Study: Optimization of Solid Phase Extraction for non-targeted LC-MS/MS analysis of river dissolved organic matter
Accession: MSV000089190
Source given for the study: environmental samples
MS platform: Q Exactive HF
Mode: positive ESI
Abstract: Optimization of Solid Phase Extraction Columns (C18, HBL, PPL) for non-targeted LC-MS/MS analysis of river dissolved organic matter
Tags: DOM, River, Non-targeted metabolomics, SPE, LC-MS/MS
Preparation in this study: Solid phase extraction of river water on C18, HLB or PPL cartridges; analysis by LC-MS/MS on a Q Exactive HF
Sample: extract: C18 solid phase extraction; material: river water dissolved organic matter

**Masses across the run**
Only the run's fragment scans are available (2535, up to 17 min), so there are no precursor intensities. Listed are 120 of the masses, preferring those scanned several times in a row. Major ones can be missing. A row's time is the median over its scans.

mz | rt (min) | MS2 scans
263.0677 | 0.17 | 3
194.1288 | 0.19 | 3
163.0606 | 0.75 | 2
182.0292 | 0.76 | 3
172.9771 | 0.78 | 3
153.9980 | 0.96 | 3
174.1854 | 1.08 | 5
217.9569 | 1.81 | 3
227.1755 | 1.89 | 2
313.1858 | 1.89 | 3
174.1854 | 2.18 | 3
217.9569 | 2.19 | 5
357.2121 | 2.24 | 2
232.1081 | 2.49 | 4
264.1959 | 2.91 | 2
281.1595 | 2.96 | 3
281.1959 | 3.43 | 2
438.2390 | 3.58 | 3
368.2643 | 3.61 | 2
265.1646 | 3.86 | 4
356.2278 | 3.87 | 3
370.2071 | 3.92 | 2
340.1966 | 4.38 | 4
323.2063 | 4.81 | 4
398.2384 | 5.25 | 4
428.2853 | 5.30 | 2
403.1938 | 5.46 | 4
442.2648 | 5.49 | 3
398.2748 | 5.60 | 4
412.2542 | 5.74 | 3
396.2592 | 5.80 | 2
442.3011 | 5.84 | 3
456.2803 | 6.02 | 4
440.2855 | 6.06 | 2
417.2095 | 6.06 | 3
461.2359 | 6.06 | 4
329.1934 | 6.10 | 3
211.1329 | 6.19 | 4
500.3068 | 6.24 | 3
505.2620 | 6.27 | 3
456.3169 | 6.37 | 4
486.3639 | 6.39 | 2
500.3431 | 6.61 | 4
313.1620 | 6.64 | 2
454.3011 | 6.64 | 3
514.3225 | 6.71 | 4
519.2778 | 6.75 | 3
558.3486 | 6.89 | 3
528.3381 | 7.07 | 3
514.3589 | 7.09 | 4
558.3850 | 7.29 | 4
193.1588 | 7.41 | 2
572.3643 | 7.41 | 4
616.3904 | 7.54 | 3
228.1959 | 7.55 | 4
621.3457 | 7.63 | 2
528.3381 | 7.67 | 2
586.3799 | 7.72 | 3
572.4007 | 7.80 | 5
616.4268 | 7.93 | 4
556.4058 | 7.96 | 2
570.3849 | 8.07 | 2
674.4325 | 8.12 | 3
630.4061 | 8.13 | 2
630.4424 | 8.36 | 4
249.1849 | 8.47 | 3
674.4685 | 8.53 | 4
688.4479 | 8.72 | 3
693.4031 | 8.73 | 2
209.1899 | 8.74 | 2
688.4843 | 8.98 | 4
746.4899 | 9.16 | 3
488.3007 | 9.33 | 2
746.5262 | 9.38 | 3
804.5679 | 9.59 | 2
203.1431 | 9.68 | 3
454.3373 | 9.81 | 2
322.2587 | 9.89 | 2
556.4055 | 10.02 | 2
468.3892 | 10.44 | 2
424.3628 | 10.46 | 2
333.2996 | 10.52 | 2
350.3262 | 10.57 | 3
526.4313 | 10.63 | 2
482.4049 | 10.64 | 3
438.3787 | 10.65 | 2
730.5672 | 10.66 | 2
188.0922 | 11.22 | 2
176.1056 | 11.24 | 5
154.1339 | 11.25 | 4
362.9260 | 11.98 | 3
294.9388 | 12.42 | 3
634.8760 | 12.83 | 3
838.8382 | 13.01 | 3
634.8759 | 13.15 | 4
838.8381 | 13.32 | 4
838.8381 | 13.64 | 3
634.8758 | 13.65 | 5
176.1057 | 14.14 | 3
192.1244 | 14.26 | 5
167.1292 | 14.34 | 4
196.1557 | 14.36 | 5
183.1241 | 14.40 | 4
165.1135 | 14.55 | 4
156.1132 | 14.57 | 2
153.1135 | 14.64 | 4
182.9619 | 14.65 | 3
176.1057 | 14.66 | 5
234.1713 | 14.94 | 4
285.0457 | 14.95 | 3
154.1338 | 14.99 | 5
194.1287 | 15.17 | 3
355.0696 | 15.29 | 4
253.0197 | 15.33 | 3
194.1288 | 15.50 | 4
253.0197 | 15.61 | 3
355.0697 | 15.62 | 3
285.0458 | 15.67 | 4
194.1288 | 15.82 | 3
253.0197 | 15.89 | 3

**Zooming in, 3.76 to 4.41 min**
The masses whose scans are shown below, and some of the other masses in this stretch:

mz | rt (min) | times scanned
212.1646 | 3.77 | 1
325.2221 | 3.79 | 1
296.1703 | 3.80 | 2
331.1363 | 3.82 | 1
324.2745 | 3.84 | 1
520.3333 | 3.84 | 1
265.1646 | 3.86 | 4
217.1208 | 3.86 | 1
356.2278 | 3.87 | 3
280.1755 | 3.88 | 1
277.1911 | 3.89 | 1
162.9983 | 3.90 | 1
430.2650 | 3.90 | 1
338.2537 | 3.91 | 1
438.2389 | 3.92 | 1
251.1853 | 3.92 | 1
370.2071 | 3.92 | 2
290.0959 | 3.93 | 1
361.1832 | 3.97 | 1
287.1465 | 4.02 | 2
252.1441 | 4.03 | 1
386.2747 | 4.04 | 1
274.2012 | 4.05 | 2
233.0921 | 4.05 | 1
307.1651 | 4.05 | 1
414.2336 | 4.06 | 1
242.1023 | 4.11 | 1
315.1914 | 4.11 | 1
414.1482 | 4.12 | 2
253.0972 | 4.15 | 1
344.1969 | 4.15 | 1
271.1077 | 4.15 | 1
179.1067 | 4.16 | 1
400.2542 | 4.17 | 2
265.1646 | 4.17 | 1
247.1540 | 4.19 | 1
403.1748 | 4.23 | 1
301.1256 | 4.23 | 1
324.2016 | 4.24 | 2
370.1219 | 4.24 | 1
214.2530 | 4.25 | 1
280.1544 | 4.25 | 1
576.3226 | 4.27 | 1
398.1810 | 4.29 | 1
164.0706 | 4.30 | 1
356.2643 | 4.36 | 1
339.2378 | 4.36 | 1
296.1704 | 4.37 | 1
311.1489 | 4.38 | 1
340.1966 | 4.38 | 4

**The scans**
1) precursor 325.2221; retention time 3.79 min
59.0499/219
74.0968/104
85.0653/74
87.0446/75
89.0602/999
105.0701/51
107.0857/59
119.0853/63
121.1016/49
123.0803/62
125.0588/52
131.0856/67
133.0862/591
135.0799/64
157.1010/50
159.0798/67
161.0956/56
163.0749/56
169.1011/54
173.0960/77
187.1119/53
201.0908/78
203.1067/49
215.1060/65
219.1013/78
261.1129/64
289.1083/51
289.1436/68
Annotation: C15H33O7+; most likely C15H32O7 as [M+H]+. No structure assigned. Estimated probability 0.87.
Peak formulas, by exact mass:
  173.0960 C12H13O+
  169.1011 C13H13+
  163.0749 C10H11O2+
  161.0956 C11H13O+
  159.0798 C11H11O+
  157.1010 C12H13+
  135.0799 C9H11O+
  133.0862 C6H13O3+ loss of C9H20O4
  131.0856 C10H11+
  123.0803 C8H11O+
  121.1016 C9H13+
  119.0853 C9H11+
  107.0857 C8H11+
  105.0701 C8H9+
  89.0602 C4H9O2+
  87.0446 C4H7O2+
  85.0653 C5H9O+
  59.0499 C3H7O+

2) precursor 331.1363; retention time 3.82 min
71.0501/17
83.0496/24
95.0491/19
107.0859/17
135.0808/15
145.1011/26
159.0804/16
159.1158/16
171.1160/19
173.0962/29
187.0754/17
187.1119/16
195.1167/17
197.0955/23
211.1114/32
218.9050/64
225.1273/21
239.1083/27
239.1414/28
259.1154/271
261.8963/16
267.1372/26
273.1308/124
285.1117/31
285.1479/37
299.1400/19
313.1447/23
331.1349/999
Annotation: C13H24NaO8+; most likely C13H24O8 as [M+Na]+. No structure assigned. This ion alone may not settle the call. Estimated probability 0.80.
Peak formulas, by exact mass:
  331.1349 precursor
  273.1308 C11H22NaO6+ loss of C2H2O2
  259.1154 C10H20NaO6+ loss of C3H4O2
  187.0754 C12H11O2+
  173.0962 C12H13O+
  159.0804 C11H11O+
  145.1011 C11H13+
  135.0808 C9H11O+
  107.0859 C8H11+
  95.0491 C6H7O+
  83.0496 C5H7O+
  71.0501 C4H7O+

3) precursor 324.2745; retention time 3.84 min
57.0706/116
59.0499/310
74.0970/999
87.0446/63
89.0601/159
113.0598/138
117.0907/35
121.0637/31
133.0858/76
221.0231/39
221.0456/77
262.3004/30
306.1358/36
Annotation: Ion formula probably C16H38NO5+. Estimated probability 0.66.
Peak formulas, by exact mass:
  133.0858 C6H13O3+
  113.0598 C6H9O2+
  89.0601 C4H9O2+
  87.0446 C4H7O2+
  59.0499 C3H7O+
  57.0706 C4H9+

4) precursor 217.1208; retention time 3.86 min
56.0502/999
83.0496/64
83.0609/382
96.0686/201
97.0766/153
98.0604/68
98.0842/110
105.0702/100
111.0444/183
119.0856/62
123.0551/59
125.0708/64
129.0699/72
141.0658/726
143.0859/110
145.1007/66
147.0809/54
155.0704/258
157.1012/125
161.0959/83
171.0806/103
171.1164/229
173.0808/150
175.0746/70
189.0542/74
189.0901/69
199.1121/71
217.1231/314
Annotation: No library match. No formula scored well. Precursor loses CH2O2 to 171.1164. Fragments with one fitting formula: 161.0959 C11H13O+, 157.1012 C12H13+, 143.0859 C11H11+, 129.0699 C10H9+, 119.0856 C9H11+, 111.0444 C6H7O2+, 105.0702 C8H9+, 97.0766 C5H9N2+, 83.0609 C4H7N2+, 83.0496 C5H7O+.

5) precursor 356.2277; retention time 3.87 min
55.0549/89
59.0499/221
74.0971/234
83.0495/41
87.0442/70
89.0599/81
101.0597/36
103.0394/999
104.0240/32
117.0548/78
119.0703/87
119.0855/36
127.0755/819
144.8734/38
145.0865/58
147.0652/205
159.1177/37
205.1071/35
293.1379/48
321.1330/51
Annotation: Ion formula probably C15H34NO8+. Estimated probability 0.85.
Peak formulas, by exact mass:
  147.0652 C6H11O4+
  145.0865 C7H13O3+
  127.0755 C7H11O2+
  119.0703 C5H11O3+
  117.0548 C5H9O3+
  103.0394 C4H7O3+
  89.0599 C4H9O2+
  87.0442 C4H7O2+
  83.0495 C5H7O+
  59.0499 C3H7O+
  55.0549 C4H7+

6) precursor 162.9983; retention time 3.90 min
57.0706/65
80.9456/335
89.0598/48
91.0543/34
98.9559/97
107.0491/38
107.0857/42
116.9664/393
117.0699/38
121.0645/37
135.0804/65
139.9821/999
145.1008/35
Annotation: Reads as inorganic or metal-containing ion. Estimated probability 0.80.

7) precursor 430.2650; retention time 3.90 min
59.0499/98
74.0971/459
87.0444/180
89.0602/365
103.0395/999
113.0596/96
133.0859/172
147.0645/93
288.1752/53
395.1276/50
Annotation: Ion formula probably C18H40NO10+. Estimated probability 0.78.
Peak formulas, by exact mass:
  147.0645 C6H11O4+
  133.0859 C6H13O3+
  113.0596 C6H9O2+
  103.0395 C4H7O3+
  89.0602 C4H9O2+
  87.0444 C4H7O2+
  59.0499 C3H7O+

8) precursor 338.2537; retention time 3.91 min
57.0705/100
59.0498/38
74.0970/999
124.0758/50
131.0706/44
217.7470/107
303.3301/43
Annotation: Ion formula probably C16H36NO6+. Estimated probability 0.58.
Peak formulas, by exact mass:
  131.0706 C6H11O3+
  124.0758 C7H10NO+
  74.0970 C4H12N+
  57.0705 C4H9+

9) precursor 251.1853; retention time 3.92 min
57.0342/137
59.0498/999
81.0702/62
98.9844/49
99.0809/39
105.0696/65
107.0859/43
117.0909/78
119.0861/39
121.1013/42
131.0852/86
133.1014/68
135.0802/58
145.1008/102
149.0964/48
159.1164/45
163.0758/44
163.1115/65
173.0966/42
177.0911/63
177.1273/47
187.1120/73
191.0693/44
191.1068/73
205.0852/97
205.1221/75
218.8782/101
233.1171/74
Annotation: Tentatively Tetrapropylene glycol, CC(O)COC(C)COC(C)COC(C)CO (C12H26O5, [M+H]+). Estimated probability 0.68. Class: Organooxygen compounds.
Chance of each structure for C12H26O5 [M+H]+:
  Tetrapropylene glycol, CC(O)COC(C)COC(C)COC(C)CO, p=68%
  none of these, p=32%
Peak formulas, by exact mass:
  163.1115 C11H15O+
  149.0964 C10H13O+
  135.0802 C9H11O+
  133.1014 C10H13+
  131.0852 C10H11+
  121.1013 C9H13+
  117.0909 C6H13O2+ loss of C6H14O3
  107.0859 C8H11+
  105.0696 C8H9+
  81.0702 C6H9+
  59.0498 C3H7O+ loss of C9H20O4
  57.0342 C3H5O+

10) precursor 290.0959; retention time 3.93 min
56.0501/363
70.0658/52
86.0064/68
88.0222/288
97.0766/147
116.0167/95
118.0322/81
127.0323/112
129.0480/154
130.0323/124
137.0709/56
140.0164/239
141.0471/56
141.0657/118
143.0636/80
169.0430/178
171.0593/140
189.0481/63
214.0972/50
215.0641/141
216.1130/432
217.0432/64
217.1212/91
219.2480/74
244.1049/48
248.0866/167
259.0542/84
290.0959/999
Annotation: Tentatively Cc1c(N2CSCC2=O)c(=O)n(-c2ccccc2)n1C (C14H15N3O2S, [M+H]+). Estimated probability 0.60.
Chance of each structure for C14H15N3O2S [M+H]+:
  Cc1c(N2CSCC2=O)c(=O)n(-c2ccccc2)n1C, p=60%
  none of these, p=40%
Peak formulas, by exact mass:
  290.0959 precursor
  259.0542 C13H11N2O2S+ loss of CH5N
  217.1212 C12H15N3O+•
  217.0432 C11H9N2OS+ loss of C3H7NO
  216.1130 C12H14N3O+ loss of C2H2OS
  215.0641 C12H11N2S+ loss of C2H5NO2
  214.0972 C12H12N3O+ loss of C2H4OS
  189.0481 C10H9N2S+ loss of C4H7NO2
  171.0593 C7H11N2OS+ loss of C7H5NO
  169.0430 C7H9N2OS+ loss of C7H7NO
  143.0636 C6H11N2S+ loss of C8H5NO2
  141.0657 C6H9N2O2+ loss of C8H7NS
  140.0164 C6H6NOS+ loss of C8H10N2O
  137.0709 C7H9N2O+ loss of C7H7NOS
  130.0323 C5H8NOS+ loss of C9H8N2O
  129.0480 C5H9N2S+ loss of C9H7NO2
  127.0323 C5H7N2S+ loss of C9H9NO2
  118.0322 C4H8NOS+ loss of C10H8N2O
  116.0167 C4H6NOS+ loss of C10H10N2O
  97.0766 C5H9N2+ loss of C9H7NO2S
  88.0222 C3H6NS+
  86.0064 C3H4NS+
  70.0658 C4H8N+
  56.0501 C3H6N+

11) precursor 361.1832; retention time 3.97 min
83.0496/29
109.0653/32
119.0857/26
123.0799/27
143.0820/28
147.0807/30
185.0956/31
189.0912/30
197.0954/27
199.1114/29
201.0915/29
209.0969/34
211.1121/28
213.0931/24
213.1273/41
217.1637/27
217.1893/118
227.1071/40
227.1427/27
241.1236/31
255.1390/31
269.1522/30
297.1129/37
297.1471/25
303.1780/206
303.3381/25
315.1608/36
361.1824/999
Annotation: Composition C15H30NaO8+; not identified further. This ion alone may not settle the call.

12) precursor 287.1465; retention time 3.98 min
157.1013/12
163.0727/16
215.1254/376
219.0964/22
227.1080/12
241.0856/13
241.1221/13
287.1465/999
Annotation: Ion formula probably C12H24NaO6+. This scan alone may not settle the call. Estimated probability 0.69.
Peak formulas, by exact mass:
  287.1465 precursor
  215.1254 C9H20NaO4+ loss of C3H4O2

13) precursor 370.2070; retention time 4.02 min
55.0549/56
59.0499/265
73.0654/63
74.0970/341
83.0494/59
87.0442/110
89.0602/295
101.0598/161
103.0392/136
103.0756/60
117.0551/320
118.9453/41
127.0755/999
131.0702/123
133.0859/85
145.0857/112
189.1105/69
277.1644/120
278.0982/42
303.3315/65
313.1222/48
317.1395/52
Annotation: Ion formula probably C15H32NO9+. Estimated probability 0.51.
Peak formulas, by exact mass:
  277.1644 C13H25O6+ loss of C2H7NO3
  145.0857 C7H13O3+
  133.0859 C6H13O3+
  131.0702 C6H11O3+
  127.0755 C7H11O2+
  117.0551 C5H9O3+
  103.0756 C5H11O2+
  103.0392 C4H7O3+
  101.0598 C5H9O2+
  89.0602 C4H9O2+
  87.0442 C4H7O2+
  83.0494 C5H7O+
  73.0654 C4H9O+
  59.0499 C3H7O+
  55.0549 C4H7+

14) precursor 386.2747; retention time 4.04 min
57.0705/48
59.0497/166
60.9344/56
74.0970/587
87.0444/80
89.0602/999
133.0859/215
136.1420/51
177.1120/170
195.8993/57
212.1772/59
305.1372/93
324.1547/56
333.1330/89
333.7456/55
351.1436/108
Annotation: Ion formula probably C17H40NO8+. Estimated probability 0.53.
Peak formulas, by exact mass:
  177.1120 C8H17O4+
  133.0859 C6H13O3+
  89.0602 C4H9O2+
  87.0444 C4H7O2+
  59.0497 C3H7O+
  57.0705 C4H9+

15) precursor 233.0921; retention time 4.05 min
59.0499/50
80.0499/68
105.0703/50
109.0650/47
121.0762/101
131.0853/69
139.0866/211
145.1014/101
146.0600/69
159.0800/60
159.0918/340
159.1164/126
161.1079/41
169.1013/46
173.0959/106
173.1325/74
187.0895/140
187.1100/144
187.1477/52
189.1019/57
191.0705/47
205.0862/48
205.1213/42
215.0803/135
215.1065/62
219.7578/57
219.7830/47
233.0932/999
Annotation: C12H13N2O3+; most likely C12H12N2O3 as [M+H]+. No structure assigned. Estimated probability 0.75.
Peak formulas, by exact mass:
  233.0932 precursor
  191.0705 C11H11O3+ loss of CH2N2
  189.1019 C11H13N2O+ loss of CO2
  161.1079 C10H13N2+ loss of C2O3
  159.0918 C10H11N2+ loss of C2H2O3
  159.0800 C11H11O+ loss of CH2N2O2
  146.0600 C9H8NO+ loss of C3H5NO2
  145.1014 C11H13+ loss of CN2O3
  131.0853 C10H11+ loss of C2H2N2O3
  121.0762 C7H9N2+ loss of C5H4O3
  109.0650 C7H9O+ loss of C5H4N2O2
  105.0703 C8H9+ loss of C4H4N2O3
  80.0499 C5H6N+ loss of C7H7NO3
  59.0499 C3H7O+ loss of C9H6N2O2

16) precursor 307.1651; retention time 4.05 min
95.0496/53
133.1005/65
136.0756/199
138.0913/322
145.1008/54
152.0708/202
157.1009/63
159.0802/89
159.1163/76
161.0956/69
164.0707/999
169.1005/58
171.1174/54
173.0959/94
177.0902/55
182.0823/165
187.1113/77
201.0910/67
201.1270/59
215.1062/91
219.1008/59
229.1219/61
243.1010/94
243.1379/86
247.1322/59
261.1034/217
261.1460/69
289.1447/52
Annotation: Composition C16H23N2O4+; not identified further. This scan alone may not settle the call. Estimated probability 0.97.
Peak formulas, by exact mass:
  243.1010 C15H15O3+
  229.1219 C15H17O2+ loss of CH6N2O2
  215.1062 C14H15O2+ loss of C2H8N2O2
  201.1270 C14H17O+ loss of C2H6N2O3
  201.0910 C13H13O2+ loss of C3H10N2O2
  187.1113 C13H15O+ loss of C3H8N2O3
  182.0823 C9H12NO3+ loss of C7H11NO
  173.0959 C12H13O+ loss of C4H10N2O3
  171.1174 C13H15+ loss of C3H8N2O4
  169.1005 C13H13+ loss of C3H10N2O4
  164.0707 C9H10NO2+ loss of C7H13NO2
  161.0956 C11H13O+ loss of C5H10N2O3
  159.1163 C12H15+ loss of C4H8N2O4
  159.0802 C11H11O+ loss of C5H12N2O3
  157.1009 C12H13+ loss of C4H10N2O4
  152.0708 C8H10NO2+ loss of C8H13NO2
  145.1008 C11H13+ loss of C5H10N2O4
  138.0913 C8H12NO+ loss of C8H11NO3
  136.0756 C8H10NO+ loss of C8H13NO3
  133.1005 C10H13+ loss of C6H10N2O4
  95.0496 C6H7O+

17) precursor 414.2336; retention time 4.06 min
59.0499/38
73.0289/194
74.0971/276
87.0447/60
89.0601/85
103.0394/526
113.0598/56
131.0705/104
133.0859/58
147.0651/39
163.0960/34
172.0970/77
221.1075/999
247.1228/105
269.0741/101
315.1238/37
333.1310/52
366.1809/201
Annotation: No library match. No formula scored well. Fragments with one fitting formula: 172.0970 C8H14NO3+, 133.0859 C6H13O3+, 131.0705 C6H11O3+, 113.0598 C6H9O2+, 103.0394 C4H7O3+, 89.0601 C4H9O2+, 73.0289 C3H5O2+.

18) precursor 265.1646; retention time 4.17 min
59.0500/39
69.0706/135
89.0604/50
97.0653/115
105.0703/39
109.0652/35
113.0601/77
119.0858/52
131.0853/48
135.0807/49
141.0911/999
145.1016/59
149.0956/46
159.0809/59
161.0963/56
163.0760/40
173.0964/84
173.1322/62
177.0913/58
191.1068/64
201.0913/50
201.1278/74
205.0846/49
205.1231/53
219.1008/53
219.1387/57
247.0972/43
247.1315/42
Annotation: C12H25O6+; most likely C12H24O6 as [M+H]+. No structure assigned. Estimated probability 0.97.
Chance of each structure for C12H24O6 [M+H]+:
  2-[2-(2-hydroxyethoxy)ethoxy]ethyl 6-hydroxyhexanoate, O=C(CCCCCO)OCCOCCOCCO, p=18%
  none of these, p=82%
Peak formulas, by exact mass:
  177.0913 C11H13O2+
  163.0760 C10H11O2+
  161.0963 C11H13O+
  149.0956 C10H13O+
  145.1016 C11H13+
  141.0911 C8H13O2+
  135.0807 C9H11O+
  131.0853 C10H11+
  119.0858 C9H11+
  113.0601 C6H9O2+
  97.0653 C6H9O+
  89.0604 C4H9O2+ loss of C8H16O4
  69.0706 C5H9+ loss of C7H16O6

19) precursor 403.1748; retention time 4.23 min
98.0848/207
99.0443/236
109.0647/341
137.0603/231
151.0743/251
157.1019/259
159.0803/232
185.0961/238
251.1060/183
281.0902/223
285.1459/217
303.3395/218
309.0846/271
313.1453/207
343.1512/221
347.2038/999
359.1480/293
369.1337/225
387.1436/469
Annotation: Ion formula probably C22H27O7+.

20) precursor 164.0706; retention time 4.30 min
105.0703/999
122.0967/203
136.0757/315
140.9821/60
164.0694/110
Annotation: Composition C9H10NO2+; not identified further. This scan alone may not settle the call. Estimated probability 0.97.
Peak formulas, by exact mass:
  164.0694 precursor
  136.0757 C8H10NO+ loss of CO
  105.0703 C8H9+ loss of CHNO2

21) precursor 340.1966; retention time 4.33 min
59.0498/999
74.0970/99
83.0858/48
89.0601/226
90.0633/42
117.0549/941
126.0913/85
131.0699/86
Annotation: C14H30NO8+; most likely C14H26O8 as [M+NH4]+. No structure assigned. Estimated probability 0.97.
Peak formulas, by exact mass:
  131.0699 C6H11O3+
  117.0549 C5H9O3+
  89.0601 C4H9O2+
  83.0858 C6H11+
  59.0498 C3H7O+

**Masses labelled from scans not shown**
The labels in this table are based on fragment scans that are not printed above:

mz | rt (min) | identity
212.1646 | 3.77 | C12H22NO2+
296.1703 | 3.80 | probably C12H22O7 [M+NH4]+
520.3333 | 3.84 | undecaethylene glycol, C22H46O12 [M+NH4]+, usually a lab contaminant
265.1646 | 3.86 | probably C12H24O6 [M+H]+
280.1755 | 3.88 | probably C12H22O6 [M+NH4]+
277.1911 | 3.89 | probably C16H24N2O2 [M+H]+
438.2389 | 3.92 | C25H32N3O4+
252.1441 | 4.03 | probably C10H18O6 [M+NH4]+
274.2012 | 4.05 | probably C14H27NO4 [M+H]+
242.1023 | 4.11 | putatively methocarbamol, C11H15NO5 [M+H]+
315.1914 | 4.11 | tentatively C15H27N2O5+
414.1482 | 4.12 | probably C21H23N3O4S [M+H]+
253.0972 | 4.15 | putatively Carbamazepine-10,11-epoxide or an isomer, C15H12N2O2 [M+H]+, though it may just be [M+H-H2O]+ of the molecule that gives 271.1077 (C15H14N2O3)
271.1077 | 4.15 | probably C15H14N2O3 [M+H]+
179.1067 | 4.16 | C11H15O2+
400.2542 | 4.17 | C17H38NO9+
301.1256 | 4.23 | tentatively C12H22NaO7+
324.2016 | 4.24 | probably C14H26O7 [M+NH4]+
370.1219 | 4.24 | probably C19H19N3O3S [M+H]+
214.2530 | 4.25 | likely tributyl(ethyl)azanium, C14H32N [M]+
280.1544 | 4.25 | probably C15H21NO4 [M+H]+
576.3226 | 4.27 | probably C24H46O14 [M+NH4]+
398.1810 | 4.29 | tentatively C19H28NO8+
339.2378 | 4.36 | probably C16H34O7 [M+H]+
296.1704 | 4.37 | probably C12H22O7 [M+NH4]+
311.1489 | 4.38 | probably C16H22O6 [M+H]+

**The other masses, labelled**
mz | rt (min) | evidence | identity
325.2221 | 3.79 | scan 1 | probably C15H32O7 [M+H]+
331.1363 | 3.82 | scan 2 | probably C13H24O8 [M+Na]+
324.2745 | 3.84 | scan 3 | tentatively C16H38NO5+
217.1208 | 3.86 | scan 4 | unassigned
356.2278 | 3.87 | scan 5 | tentatively C15H34NO8+
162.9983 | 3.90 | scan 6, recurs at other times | probably an inorganic or metal-containing ion (perhaps background, or a peak's tail)
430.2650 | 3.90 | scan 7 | tentatively C18H40NO10+
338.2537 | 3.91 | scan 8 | tentatively C16H36NO6+
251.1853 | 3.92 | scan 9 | tentatively Tetrapropylene glycol, C12H26O5 [M+H]+, usually a lab contaminant
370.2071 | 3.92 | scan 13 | tentatively C15H32NO9+
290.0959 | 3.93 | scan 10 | tentatively Cc1c(N2CSCC2=O)c(=O)n(-c2ccccc2)n1C, C14H15N3O2S [M+H]+
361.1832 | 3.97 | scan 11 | probably C15H30NaO8+
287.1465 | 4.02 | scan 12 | tentatively C12H24NaO6+
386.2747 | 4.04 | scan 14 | tentatively C17H40NO8+
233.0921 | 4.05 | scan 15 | probably C12H12N2O3 [M+H]+
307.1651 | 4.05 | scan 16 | probably C16H23N2O4+
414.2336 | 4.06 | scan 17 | unassigned
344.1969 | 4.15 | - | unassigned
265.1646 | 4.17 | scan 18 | probably C12H24O6 [M+H]+
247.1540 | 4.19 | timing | probably [M+H-H2O]+ of the molecule that gives 265.1646 (C12H24O6)
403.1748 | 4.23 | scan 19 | tentatively C22H27O7+
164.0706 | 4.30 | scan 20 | probably C9H10NO2+
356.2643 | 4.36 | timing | probably [M+NH4]+ of the molecule that gives 339.2378 (C16H34O7)
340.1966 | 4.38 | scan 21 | probably C14H26O8 [M+NH4]+

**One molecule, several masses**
- At 4.17 min, 2 masses probably come from one molecule, C12H24O6: 265.1646 [M+H]+ and 247.1540 [M+H-H2O]+.
- At 4.36 min, 2 masses probably come from one molecule, C16H34O7: 339.2378 [M+H]+ and 356.2643 [M+NH4]+.